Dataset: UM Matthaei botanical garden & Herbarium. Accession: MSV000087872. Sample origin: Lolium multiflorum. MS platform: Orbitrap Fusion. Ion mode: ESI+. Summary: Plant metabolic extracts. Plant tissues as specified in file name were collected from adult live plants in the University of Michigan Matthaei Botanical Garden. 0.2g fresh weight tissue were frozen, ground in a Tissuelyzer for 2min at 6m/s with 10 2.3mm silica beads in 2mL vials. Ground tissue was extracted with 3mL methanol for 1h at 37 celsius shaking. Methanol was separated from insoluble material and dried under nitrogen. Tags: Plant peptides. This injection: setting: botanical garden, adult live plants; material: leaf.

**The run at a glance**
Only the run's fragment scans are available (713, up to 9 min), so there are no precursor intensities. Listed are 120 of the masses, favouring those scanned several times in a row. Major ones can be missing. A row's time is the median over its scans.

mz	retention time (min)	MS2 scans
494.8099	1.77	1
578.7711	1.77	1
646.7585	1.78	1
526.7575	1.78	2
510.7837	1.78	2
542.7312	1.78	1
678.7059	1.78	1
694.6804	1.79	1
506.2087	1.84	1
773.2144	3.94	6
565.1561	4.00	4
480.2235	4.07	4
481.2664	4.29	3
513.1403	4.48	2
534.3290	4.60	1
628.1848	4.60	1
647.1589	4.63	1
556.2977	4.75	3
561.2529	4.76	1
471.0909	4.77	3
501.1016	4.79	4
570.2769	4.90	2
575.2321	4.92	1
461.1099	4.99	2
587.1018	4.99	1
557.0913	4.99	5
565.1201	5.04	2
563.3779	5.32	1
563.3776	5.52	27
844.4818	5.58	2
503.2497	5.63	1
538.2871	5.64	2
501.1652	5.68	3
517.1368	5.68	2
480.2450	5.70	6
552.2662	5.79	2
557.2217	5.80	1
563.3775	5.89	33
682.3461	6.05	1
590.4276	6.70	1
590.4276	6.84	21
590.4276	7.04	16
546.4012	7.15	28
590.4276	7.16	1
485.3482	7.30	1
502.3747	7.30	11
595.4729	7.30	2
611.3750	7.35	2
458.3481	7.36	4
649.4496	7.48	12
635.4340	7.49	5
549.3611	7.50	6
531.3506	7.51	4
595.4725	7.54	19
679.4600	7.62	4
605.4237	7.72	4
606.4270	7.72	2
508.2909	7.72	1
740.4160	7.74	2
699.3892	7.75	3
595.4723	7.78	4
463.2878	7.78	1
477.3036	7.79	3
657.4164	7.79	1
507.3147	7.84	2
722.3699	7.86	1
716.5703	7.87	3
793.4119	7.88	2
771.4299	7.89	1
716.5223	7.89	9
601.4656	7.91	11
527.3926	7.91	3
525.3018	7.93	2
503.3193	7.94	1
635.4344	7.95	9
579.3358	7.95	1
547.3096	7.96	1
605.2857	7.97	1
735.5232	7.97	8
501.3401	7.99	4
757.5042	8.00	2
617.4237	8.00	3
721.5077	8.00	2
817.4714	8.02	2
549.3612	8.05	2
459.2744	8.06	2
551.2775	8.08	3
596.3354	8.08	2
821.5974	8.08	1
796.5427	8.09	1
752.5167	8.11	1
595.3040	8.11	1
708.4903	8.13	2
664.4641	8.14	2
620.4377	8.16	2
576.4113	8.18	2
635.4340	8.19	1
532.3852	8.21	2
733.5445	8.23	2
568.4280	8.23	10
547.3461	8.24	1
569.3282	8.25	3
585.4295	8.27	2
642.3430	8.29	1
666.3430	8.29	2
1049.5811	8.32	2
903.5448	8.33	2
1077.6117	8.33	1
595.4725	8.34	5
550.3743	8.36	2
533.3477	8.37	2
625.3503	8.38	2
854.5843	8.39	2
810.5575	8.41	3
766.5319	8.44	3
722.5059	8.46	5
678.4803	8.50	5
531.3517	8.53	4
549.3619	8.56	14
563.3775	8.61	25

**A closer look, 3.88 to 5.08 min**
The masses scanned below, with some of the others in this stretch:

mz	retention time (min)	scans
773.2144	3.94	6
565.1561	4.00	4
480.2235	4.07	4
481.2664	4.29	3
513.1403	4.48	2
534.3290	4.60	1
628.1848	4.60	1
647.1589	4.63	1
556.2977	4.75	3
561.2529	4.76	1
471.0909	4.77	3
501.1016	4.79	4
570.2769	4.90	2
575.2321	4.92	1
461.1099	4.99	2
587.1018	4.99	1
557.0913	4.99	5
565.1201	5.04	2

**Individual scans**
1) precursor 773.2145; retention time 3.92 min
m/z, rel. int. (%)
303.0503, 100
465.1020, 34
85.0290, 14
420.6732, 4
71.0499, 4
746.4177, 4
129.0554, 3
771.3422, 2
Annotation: C33H41O21+; most likely C33H40O21 as [M+H]+. No structure assigned. Estimated probability 1.00. Class: Flavonoids.
Peak formulas, by exact mass:
- m/z 465.1020 C21H21O12+
- m/z 303.0503 C15H11O7+
- m/z 85.0290 C4H5O2+
Possible structures for C33H40O21 [M+H]+ (probability):
- CC1OC(OC2C(Oc3c(-c4ccc(O)c(O)c4)oc4cc(OC5OC(CO)C(O)C(O)C5O)cc(O)c4c3=O)OC(CO)C(O)C2O)C(O)C(O)C1O, p=8%
- CC1OC(OCC2OC(Oc3c(-c4ccc(O)cc4)oc4cc(O)c(OC5OC(CO)C(O)C(O)C5O)c(O)c4c3=O)C(O)C(O)C2O)C(O)C(O)C1O, p=4%
- CC1OC(OCC2OC(Oc3cc(O)c4c(=O)c(OC5OC(CO)C(O)C(O)C5O)c(-c5ccc(O)c(O)c5)oc4c3)C(O)C(O)C2O)C(O)C(O)C1O, p=3%
- something else, p=85%

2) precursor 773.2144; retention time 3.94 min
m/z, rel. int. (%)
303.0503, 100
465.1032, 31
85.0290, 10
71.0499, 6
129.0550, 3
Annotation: C33H41O21+; most likely C33H40O21 as [M+H]+. No structure assigned. Estimated probability 1.00. Class: Flavonoids.
Peak formulas, by exact mass:
- m/z 465.1032 C21H21O12+
- m/z 303.0503 C15H11O7+
- m/z 85.0290 C4H5O2+
- m/z 71.0499 C4H7O+
Possible structures for C33H40O21 [M+H]+ (probability):
- CC1OC(OC2C(Oc3c(-c4ccc(O)c(O)c4)oc4cc(OC5OC(CO)C(O)C(O)C5O)cc(O)c4c3=O)OC(CO)C(O)C2O)C(O)C(O)C1O, p=8%
- CC1OC(OCC2OC(Oc3c(-c4ccc(O)cc4)oc4cc(O)c(OC5OC(CO)C(O)C(O)C5O)c(O)c4c3=O)C(O)C(O)C2O)C(O)C(O)C1O, p=4%
- CC1OC(OCC2OC(Oc3cc(O)c4c(=O)c(OC5OC(CO)C(O)C(O)C5O)c(-c5ccc(O)c(O)c5)oc4c3)C(O)C(O)C2O)C(O)C(O)C1O, p=3%
- something else, p=85%

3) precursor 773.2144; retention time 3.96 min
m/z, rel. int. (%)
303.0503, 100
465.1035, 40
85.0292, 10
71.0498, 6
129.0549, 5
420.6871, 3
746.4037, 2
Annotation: C33H41O21+; most likely C33H40O21 as [M+H]+. No structure assigned. Estimated probability 1.00. Class: Flavonoids.
Peak formulas, by exact mass:
- m/z 465.1035 C21H21O12+
- m/z 303.0503 C15H11O7+
- m/z 129.0549 C6H9O3+
- m/z 85.0292 C4H5O2+
- m/z 71.0498 C4H7O+
Possible structures for C33H40O21 [M+H]+ (probability):
- CC1OC(OC2C(Oc3c(-c4ccc(O)c(O)c4)oc4cc(OC5OC(CO)C(O)C(O)C5O)cc(O)c4c3=O)OC(CO)C(O)C2O)C(O)C(O)C1O, p=8%
- CC1OC(OCC2OC(Oc3c(-c4ccc(O)cc4)oc4cc(O)c(OC5OC(CO)C(O)C(O)C5O)c(O)c4c3=O)C(O)C(O)C2O)C(O)C(O)C1O, p=4%
- CC1OC(OCC2OC(Oc3cc(O)c4c(=O)c(OC5OC(CO)C(O)C(O)C5O)c(-c5ccc(O)c(O)c5)oc4c3)C(O)C(O)C2O)C(O)C(O)C1O, p=3%
- something else, p=85%

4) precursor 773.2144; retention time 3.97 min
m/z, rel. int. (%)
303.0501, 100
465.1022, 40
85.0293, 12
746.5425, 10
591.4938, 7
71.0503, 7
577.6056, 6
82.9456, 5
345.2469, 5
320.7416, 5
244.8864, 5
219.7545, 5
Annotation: Ion formula C33H41O21+; adduct and structure open. Estimated probability 0.98. Class: Flavonoids. A better scan would help confirm this.
Peak formulas, by exact mass:
- m/z 465.1022 C21H21O12+
- m/z 303.0501 C15H11O7+
- m/z 85.0293 C4H5O2+

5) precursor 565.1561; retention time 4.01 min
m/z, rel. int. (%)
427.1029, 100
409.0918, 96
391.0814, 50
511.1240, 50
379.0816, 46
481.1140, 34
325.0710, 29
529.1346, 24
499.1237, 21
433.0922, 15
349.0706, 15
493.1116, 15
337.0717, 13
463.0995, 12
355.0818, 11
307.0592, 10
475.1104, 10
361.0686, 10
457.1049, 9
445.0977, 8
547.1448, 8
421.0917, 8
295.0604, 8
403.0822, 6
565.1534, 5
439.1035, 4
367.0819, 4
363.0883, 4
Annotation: Isoschaftoside, C26H28O14, [M+H]+, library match (level 2). SMILES O=c1cc(-c2ccc(O)cc2)oc2c(C3OC(CO)C(O)C(O)C3O)c(O)c(C3OCC(O)C(O)C3O)c(O)c12 The spectrum does not separate it from Schaftoside (O=c1cc(-c2ccc(O)cc2)oc2c(C3OCC(O)C(O)C3O)c(O)c(C3OC(CO)C(O)C(O)C3O)c(O)c12). (Phenylpropanoids and polyketides / Flavonoids).
Peak formulas, by exact mass:
- m/z 565.1534 C26H29O14+ precursor
- m/z 529.1346 C26H25O12+ (2 H2O lost)
- m/z 511.1240 C26H23O11+ (3 H2O lost)
- m/z 499.1237 C25H23O11+
- m/z 493.1116 C26H21O10+
- m/z 481.1140 C25H21O10+
- m/z 475.1104 C19H23O14+ (C7H6 lost)
- m/z 445.0977 C18H21O13+
- m/z 439.1035 C23H19O9+
- m/z 433.0922 C24H17O8+
- m/z 427.1029 C22H19O9+
- m/z 421.0917 C23H17O8+
- m/z 403.0822 C23H15O7+
- m/z 367.0819 C20H15O7+
- m/z 355.0818 C19H15O7+
- m/z 337.0717 C19H13O6+
- m/z 325.0710 C18H13O6+
- m/z 307.0592 C18H11O5+
- m/z 295.0604 C17H11O5+

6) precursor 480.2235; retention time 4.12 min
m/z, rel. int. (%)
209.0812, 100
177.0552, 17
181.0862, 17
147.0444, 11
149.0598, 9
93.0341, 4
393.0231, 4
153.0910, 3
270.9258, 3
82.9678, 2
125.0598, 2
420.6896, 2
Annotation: C24H34NO9+; most likely C24H30O9 as [M+NH4]+. No structure assigned. Estimated probability 0.93.
Peak formulas, by exact mass:
- m/z 209.0812 C11H13O4+
- m/z 181.0862 C10H13O3+
- m/z 177.0552 C10H9O3+
- m/z 149.0598 C9H9O2+
- m/z 147.0444 C9H7O2+
- m/z 93.0341 C6H5O+

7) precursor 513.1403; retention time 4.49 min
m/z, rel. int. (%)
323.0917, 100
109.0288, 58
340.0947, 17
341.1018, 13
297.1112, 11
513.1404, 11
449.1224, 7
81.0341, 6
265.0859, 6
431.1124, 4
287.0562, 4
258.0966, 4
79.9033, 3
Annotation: Tentative composition C26H25O11+. Estimated probability 0.51.
Peak formulas, by exact mass:
- m/z 513.1404 C26H25O11+ precursor
- m/z 449.1224 C25H21O8+ (CH2O2 + H2O lost)
- m/z 431.1124 C25H19O7+
- m/z 341.1018 C19H17O6+
- m/z 340.0947 C19H16O6+•
- m/z 323.0917 C19H15O5+
- m/z 297.1112 C18H17O4+
- m/z 265.0859 C17H13O3+
- m/z 109.0288 C6H5O2+
- m/z 81.0341 C5H5O+

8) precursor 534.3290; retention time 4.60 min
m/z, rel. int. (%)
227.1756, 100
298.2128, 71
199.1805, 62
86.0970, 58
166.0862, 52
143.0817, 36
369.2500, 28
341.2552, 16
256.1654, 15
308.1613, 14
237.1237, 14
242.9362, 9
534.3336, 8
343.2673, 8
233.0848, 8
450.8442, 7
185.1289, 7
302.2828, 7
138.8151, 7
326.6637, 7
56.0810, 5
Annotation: C27H44N5O6+; most likely C27H43N5O6 as [M+H]+. No structure assigned. Estimated probability 0.99. Class: Polypeptides.
Peak formulas, by exact mass:
- m/z 534.3336 C27H44N5O6+ precursor
- m/z 369.2500 C18H33N4O4+
- m/z 341.2552 C17H33N4O3+
- m/z 308.1613 C15H22N3O4+
- m/z 298.2128 C15H28N3O3+
- m/z 256.1654 C12H22N3O3+
- m/z 237.1237 C12H17N2O3+
- m/z 227.1756 C12H23N2O2+
- m/z 199.1805 C11H23N2O+
- m/z 185.1289 C9H17N2O2+
- m/z 166.0862 C9H12NO2+
- m/z 143.0817 C6H11N2O2+
- m/z 86.0970 C5H12N+
Possible structures for C27H43N5O6 [M+H]+ (probability):
- CC(C)CC(N)C(=O)NC(CC(C)C)C(=O)NC(C)C(=O)NC(C)C(=O)NC(Cc1ccccc1)C(=O)O (in silico), p=8%
- CCC(C)C(N)C(=O)NC(CC(C)C)C(=O)NC(C)C(=O)NC(C)C(=O)NC(Cc1ccccc1)C(=O)O (in silico), p=3%
- something else, p=89%

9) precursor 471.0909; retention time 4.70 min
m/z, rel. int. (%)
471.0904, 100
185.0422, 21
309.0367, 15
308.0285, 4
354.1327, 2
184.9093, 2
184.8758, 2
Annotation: [M+Na]+ of C21H20O11; probably Kaempferol-3-O-glucoside, O=c1c(OC2OC(CO)C(O)C(O)C2O)c(-c2ccc(O)cc2)oc2cc(O)cc(O)c12 or a near isomer. Estimated probability 0.80. Class: Flavonoids.
Peak formulas, by exact mass:
- m/z 471.0904 C21H20NaO11+ precursor
- m/z 309.0367 C15H10NaO6+
- m/z 308.0285 C15H9NaO6+•
- m/z 185.0422 C6H10NaO5+

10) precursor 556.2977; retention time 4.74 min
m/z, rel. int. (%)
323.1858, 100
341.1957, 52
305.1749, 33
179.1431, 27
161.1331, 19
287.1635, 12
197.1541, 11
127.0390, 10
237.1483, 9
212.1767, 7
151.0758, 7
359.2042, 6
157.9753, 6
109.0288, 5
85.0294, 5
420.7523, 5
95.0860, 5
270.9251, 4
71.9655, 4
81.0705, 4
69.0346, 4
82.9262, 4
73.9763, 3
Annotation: C24H46NO13+; most likely C24H42O13 as [M+NH4]+. No structure assigned. Much of the strong signal is not assigned to this ion.

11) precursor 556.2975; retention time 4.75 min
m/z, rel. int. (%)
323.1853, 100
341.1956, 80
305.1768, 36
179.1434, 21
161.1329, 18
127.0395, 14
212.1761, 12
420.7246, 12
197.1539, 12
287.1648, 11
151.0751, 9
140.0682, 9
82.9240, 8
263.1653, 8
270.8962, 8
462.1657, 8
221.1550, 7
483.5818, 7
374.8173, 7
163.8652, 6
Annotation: Ion formula C24H46NO13+; adduct and structure open. A better scan would help confirm this. Much of the strong signal is not assigned to this ion.

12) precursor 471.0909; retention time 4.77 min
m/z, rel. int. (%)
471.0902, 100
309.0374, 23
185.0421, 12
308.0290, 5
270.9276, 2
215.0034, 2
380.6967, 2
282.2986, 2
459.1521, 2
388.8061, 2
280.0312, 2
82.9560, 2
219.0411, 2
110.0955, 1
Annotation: [M+Na]+ of C21H20O11; probably Kaempferol-3-O-glucoside, O=c1c(OC2OC(CO)C(O)C(O)C2O)c(-c2ccc(O)cc2)oc2cc(O)cc(O)c12 or a near isomer. Estimated probability 0.78. Class: Flavonoids.
Peak formulas, by exact mass:
- m/z 471.0902 C21H20NaO11+ precursor
- m/z 309.0374 C15H10NaO6+
- m/z 308.0290 C15H9NaO6+•
- m/z 219.0411 C13H8NaO2+
- m/z 185.0421 C6H10NaO5+

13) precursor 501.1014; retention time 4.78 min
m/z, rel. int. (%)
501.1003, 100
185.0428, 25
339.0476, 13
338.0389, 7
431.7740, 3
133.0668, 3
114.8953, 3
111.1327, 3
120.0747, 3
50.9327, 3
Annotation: Tentatively Isorhamnetin-3-O-glucoside, COc1cc(-c2oc3cc(O)cc(O)c3c(=O)c2OC2OC(CO)C(O)C(O)C2O)ccc1O or a related isomer (C22H22O12, [M+Na]+). Estimated probability 0.62. Class: Flavonoids.
Peak formulas, by exact mass:
- m/z 501.1003 C22H22NaO12+ precursor
- m/z 339.0476 C16H12NaO7+
- m/z 338.0389 C16H11NaO7+•
- m/z 185.0428 C6H10NaO5+

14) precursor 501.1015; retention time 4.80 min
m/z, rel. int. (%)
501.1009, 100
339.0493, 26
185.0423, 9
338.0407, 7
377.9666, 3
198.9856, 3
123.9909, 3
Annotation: Tentatively Isorhamnetin-3-O-glucoside, COc1cc(-c2oc3cc(O)cc(O)c3c(=O)c2OC2OC(CO)C(O)C(O)C2O)ccc1O or a related isomer (C22H22O12, [M+Na]+). Estimated probability 0.63. Class: Flavonoids.
Peak formulas, by exact mass:
- m/z 501.1009 C22H22NaO12+ precursor
- m/z 338.0407 C16H11NaO7+•
- m/z 198.9856 C5H4NaO7+
- m/z 185.0423 C6H10NaO5+

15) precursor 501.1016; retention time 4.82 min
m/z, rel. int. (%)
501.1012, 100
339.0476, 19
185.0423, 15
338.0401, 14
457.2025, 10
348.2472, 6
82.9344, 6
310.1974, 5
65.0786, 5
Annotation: [M+Na]+ of C22H22O12; probably Isorhamnetin-3-O-glucoside, COc1cc(-c2oc3cc(O)cc(O)c3c(=O)c2OC2OC(CO)C(O)C(O)C2O)ccc1O or a near isomer. A better scan would help confirm this. Estimated probability 0.80.
Peak formulas, by exact mass:
- m/z 501.1012 C22H22NaO12+ precursor
- m/z 339.0476 C16H12NaO7+
- m/z 338.0401 C16H11NaO7+•
- m/z 185.0423 C6H10NaO5+
Possible structures for C22H22O12 [M+Na]+ (probability):
- Isorhamnetin-3-O-glucoside, COc1cc(-c2oc3cc(O)cc(O)c3c(=O)c2OC2OC(CO)C(O)C(O)C2O)ccc1O, p=39%
- Rhamnetin 3-galactoside, COc1cc(O)c2c(=O)c(OC3OC(CO)C(O)C(O)C3O)c(-c3ccc(O)c(O)c3)oc2c1, p=31%
- something else, p=30%

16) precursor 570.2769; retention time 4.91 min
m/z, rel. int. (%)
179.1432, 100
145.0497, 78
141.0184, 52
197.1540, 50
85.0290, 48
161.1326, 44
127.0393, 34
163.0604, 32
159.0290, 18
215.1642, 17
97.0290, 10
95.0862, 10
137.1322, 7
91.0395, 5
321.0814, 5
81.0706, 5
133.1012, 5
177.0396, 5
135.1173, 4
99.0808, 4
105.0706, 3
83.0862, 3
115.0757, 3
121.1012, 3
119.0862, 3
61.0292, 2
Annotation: C24H44NO14+; most likely C24H40O14 as [M+NH4]+. No structure assigned. Estimated probability 1.00.
Peak formulas, by exact mass:
- m/z 321.0814 C12H17O10+
- m/z 215.1642 C12H23O3+
- m/z 197.1540 C12H21O2+
- m/z 179.1432 C12H19O+
- m/z 177.0396 C6H9O6+
- m/z 163.0604 C6H11O5+
- m/z 161.1326 C12H17+
- m/z 159.0290 C6H7O5+
- m/z 145.0497 C6H9O4+
- m/z 141.0184 C6H5O4+
- m/z 137.1322 C10H17+
- m/z 135.1173 C10H15+
- m/z 133.1012 C10H13+
- m/z 127.0393 C6H7O3+
- m/z 97.0290 C5H5O2+
- m/z 95.0862 C7H11+
- m/z 91.0395 C3H7O3+
- m/z 85.0290 C4H5O2+
- m/z 81.0706 C6H9+

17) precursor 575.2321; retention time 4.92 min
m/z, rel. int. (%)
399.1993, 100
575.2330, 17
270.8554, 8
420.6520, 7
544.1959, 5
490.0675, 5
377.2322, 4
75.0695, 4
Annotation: Appears at about the same time as scan 16, and together they fit one molecule, C24H40O14, as [M+NH4]+ there and [M+Na]+ here. That would make the ion C24H40NaO14+.
Peak formulas, by exact mass:
- m/z 575.2330 C24H40NaO14+ precursor
- m/z 399.1993 C18H32NaO8+

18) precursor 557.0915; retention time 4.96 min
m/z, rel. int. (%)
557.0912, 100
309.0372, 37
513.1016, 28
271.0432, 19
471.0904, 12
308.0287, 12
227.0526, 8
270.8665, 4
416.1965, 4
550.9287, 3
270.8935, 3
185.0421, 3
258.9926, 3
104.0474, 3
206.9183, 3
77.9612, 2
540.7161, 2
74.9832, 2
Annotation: C24H22NaO14+; most likely C24H22O14 as [M+Na]+. No structure assigned. Estimated probability 0.97. Class: Flavonoids.
Peak formulas, by exact mass:
- m/z 557.0912 C24H22NaO14+ precursor
- m/z 513.1016 C23H22NaO12+ (CO2 lost)
- m/z 471.0904 C21H20NaO11+ (C3H2O3 lost)
- m/z 309.0372 C15H10NaO6+
- m/z 308.0287 C15H9NaO6+•
- m/z 271.0432 C9H12NaO8+
- m/z 227.0526 C8H12NaO6+
- m/z 185.0421 C6H10NaO5+
Possible structures for C24H22O14 [M+Na]+ (probability):
- UNII-Y21Y84KXUM, O=C(O)CC(=O)OCC1OC(Oc2c(-c3ccc(O)cc3)oc3cc(O)cc(O)c3c2=O)C(O)C(O)C1O, p=49%
- O=C(O)CC(=O)OC1C(O)C(CO)OC(Oc2c(-c3ccc(O)cc3)oc3cc(O)cc(O)c3c2=O)C1O, p=13%
- O=C(O)CC(=O)OC1C(CO)OC(Oc2c(-c3ccc(O)cc3)oc3cc(O)cc(O)c3c2=O)C(O)C1O, p=11%
- something else, p=27%

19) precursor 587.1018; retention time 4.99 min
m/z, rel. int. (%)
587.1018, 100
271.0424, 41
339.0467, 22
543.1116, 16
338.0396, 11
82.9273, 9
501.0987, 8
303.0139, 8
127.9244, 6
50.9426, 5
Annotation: C25H24NaO15+; most likely C25H24O15 as [M+Na]+. No structure assigned. Estimated probability 0.96. Class: Flavonoids.
Peak formulas, by exact mass:
- m/z 587.1018 C25H24NaO15+ precursor
- m/z 543.1116 C24H24NaO13+ (CO2 lost)
- m/z 501.0987 C22H22NaO12+ (C3H2O3 lost)
- m/z 339.0467 C16H12NaO7+
- m/z 338.0396 C16H11NaO7+•
- m/z 271.0424 C9H12NaO8+
Possible structures for C25H24O15 [M+Na]+ (probability):
- Isorhamnetin 3-(6''-malonylglucoside), COc1cc(-c2oc3cc(O)cc(O)c3c(=O)c2OC2OC(COC(=O)CC(=O)O)C(O)C(O)C2O)ccc1O, p=23%
- COc1cc(O)c2c(=O)c(OC3OC(COC(=O)CC(=O)O)C(O)C(O)C3O)c(-c3ccc(O)c(O)c3)oc2c1 (in silico), p=9%
- COc1ccc(-c2oc3cc(O)cc(O)c3c(=O)c2OC2OC(COC(=O)CC(=O)O)C(O)C(O)C2O)cc1O (in silico), p=3%
- something else, p=65%

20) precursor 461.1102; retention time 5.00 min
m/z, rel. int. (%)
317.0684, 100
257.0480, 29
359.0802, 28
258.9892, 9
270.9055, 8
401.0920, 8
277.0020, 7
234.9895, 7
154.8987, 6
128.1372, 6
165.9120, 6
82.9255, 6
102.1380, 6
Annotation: Tentative composition C22H21O11+. A better scan would help confirm this.

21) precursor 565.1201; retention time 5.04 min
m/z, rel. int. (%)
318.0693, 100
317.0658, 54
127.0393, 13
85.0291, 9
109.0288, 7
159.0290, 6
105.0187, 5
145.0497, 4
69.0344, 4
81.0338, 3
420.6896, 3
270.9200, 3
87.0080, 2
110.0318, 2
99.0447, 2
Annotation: Comes out with scan 19, and the two masses fit one molecule, C25H24O15, as [M+Na]+ there and [M+H]+ here. The ion is then C25H25O15+.
Peak formulas, by exact mass:
- m/z 317.0658 C16H13O7+
- m/z 159.0290 C6H7O5+
- m/z 145.0497 C6H9O4+
- m/z 127.0393 C6H7O3+
- m/z 109.0288 C6H5O2+
- m/z 105.0187 C3H5O4+
- m/z 85.0291 C4H5O2+

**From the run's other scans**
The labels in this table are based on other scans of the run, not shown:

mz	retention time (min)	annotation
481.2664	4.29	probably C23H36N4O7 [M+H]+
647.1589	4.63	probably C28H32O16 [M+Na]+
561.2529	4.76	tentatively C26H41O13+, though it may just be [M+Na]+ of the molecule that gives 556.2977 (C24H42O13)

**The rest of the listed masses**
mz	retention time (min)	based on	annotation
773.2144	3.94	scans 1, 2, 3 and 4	probably C33H40O21 [M+H]+
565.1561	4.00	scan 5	putatively Isoschaftoside or an isomer, C26H28O14 [M+H]+
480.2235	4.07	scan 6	probably C24H30O9 [M+NH4]+
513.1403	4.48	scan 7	tentatively C26H25O11+
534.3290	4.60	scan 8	probably C27H43N5O6 [M+H]+
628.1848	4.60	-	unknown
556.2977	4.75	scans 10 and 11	probably C24H42O13 [M+NH4]+ (the spectrum may be mixed)
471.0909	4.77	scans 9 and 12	likely Kaempferol-3-O-glucoside or an isomer, C21H20O11 [M+Na]+
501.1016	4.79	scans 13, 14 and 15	likely Isorhamnetin-3-O-glucoside or an isomer, C22H22O12 [M+Na]+
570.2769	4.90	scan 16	probably C24H40O14 [M+NH4]+
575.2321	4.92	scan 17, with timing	probably [M+Na]+ of the molecule that gives 570.2769 (C24H40O14)
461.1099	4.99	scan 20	tentatively C22H21O11+
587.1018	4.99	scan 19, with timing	probably [M+Na]+ of the molecule that gives 565.1201 (C25H24O15)
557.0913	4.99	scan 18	probably C24H22O14 [M+Na]+
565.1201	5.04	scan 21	probably C25H24O15 [M+H]+

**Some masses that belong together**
- At 4.90 min, 2 masses probably come from one molecule, C24H40O14: 570.2769 [M+NH4]+ and 575.2321 [M+Na]+.
- At 5.04 min, 2 masses probably come from one molecule, C25H24O15: 565.1201 [M+H]+ and 587.1018 [M+Na]+.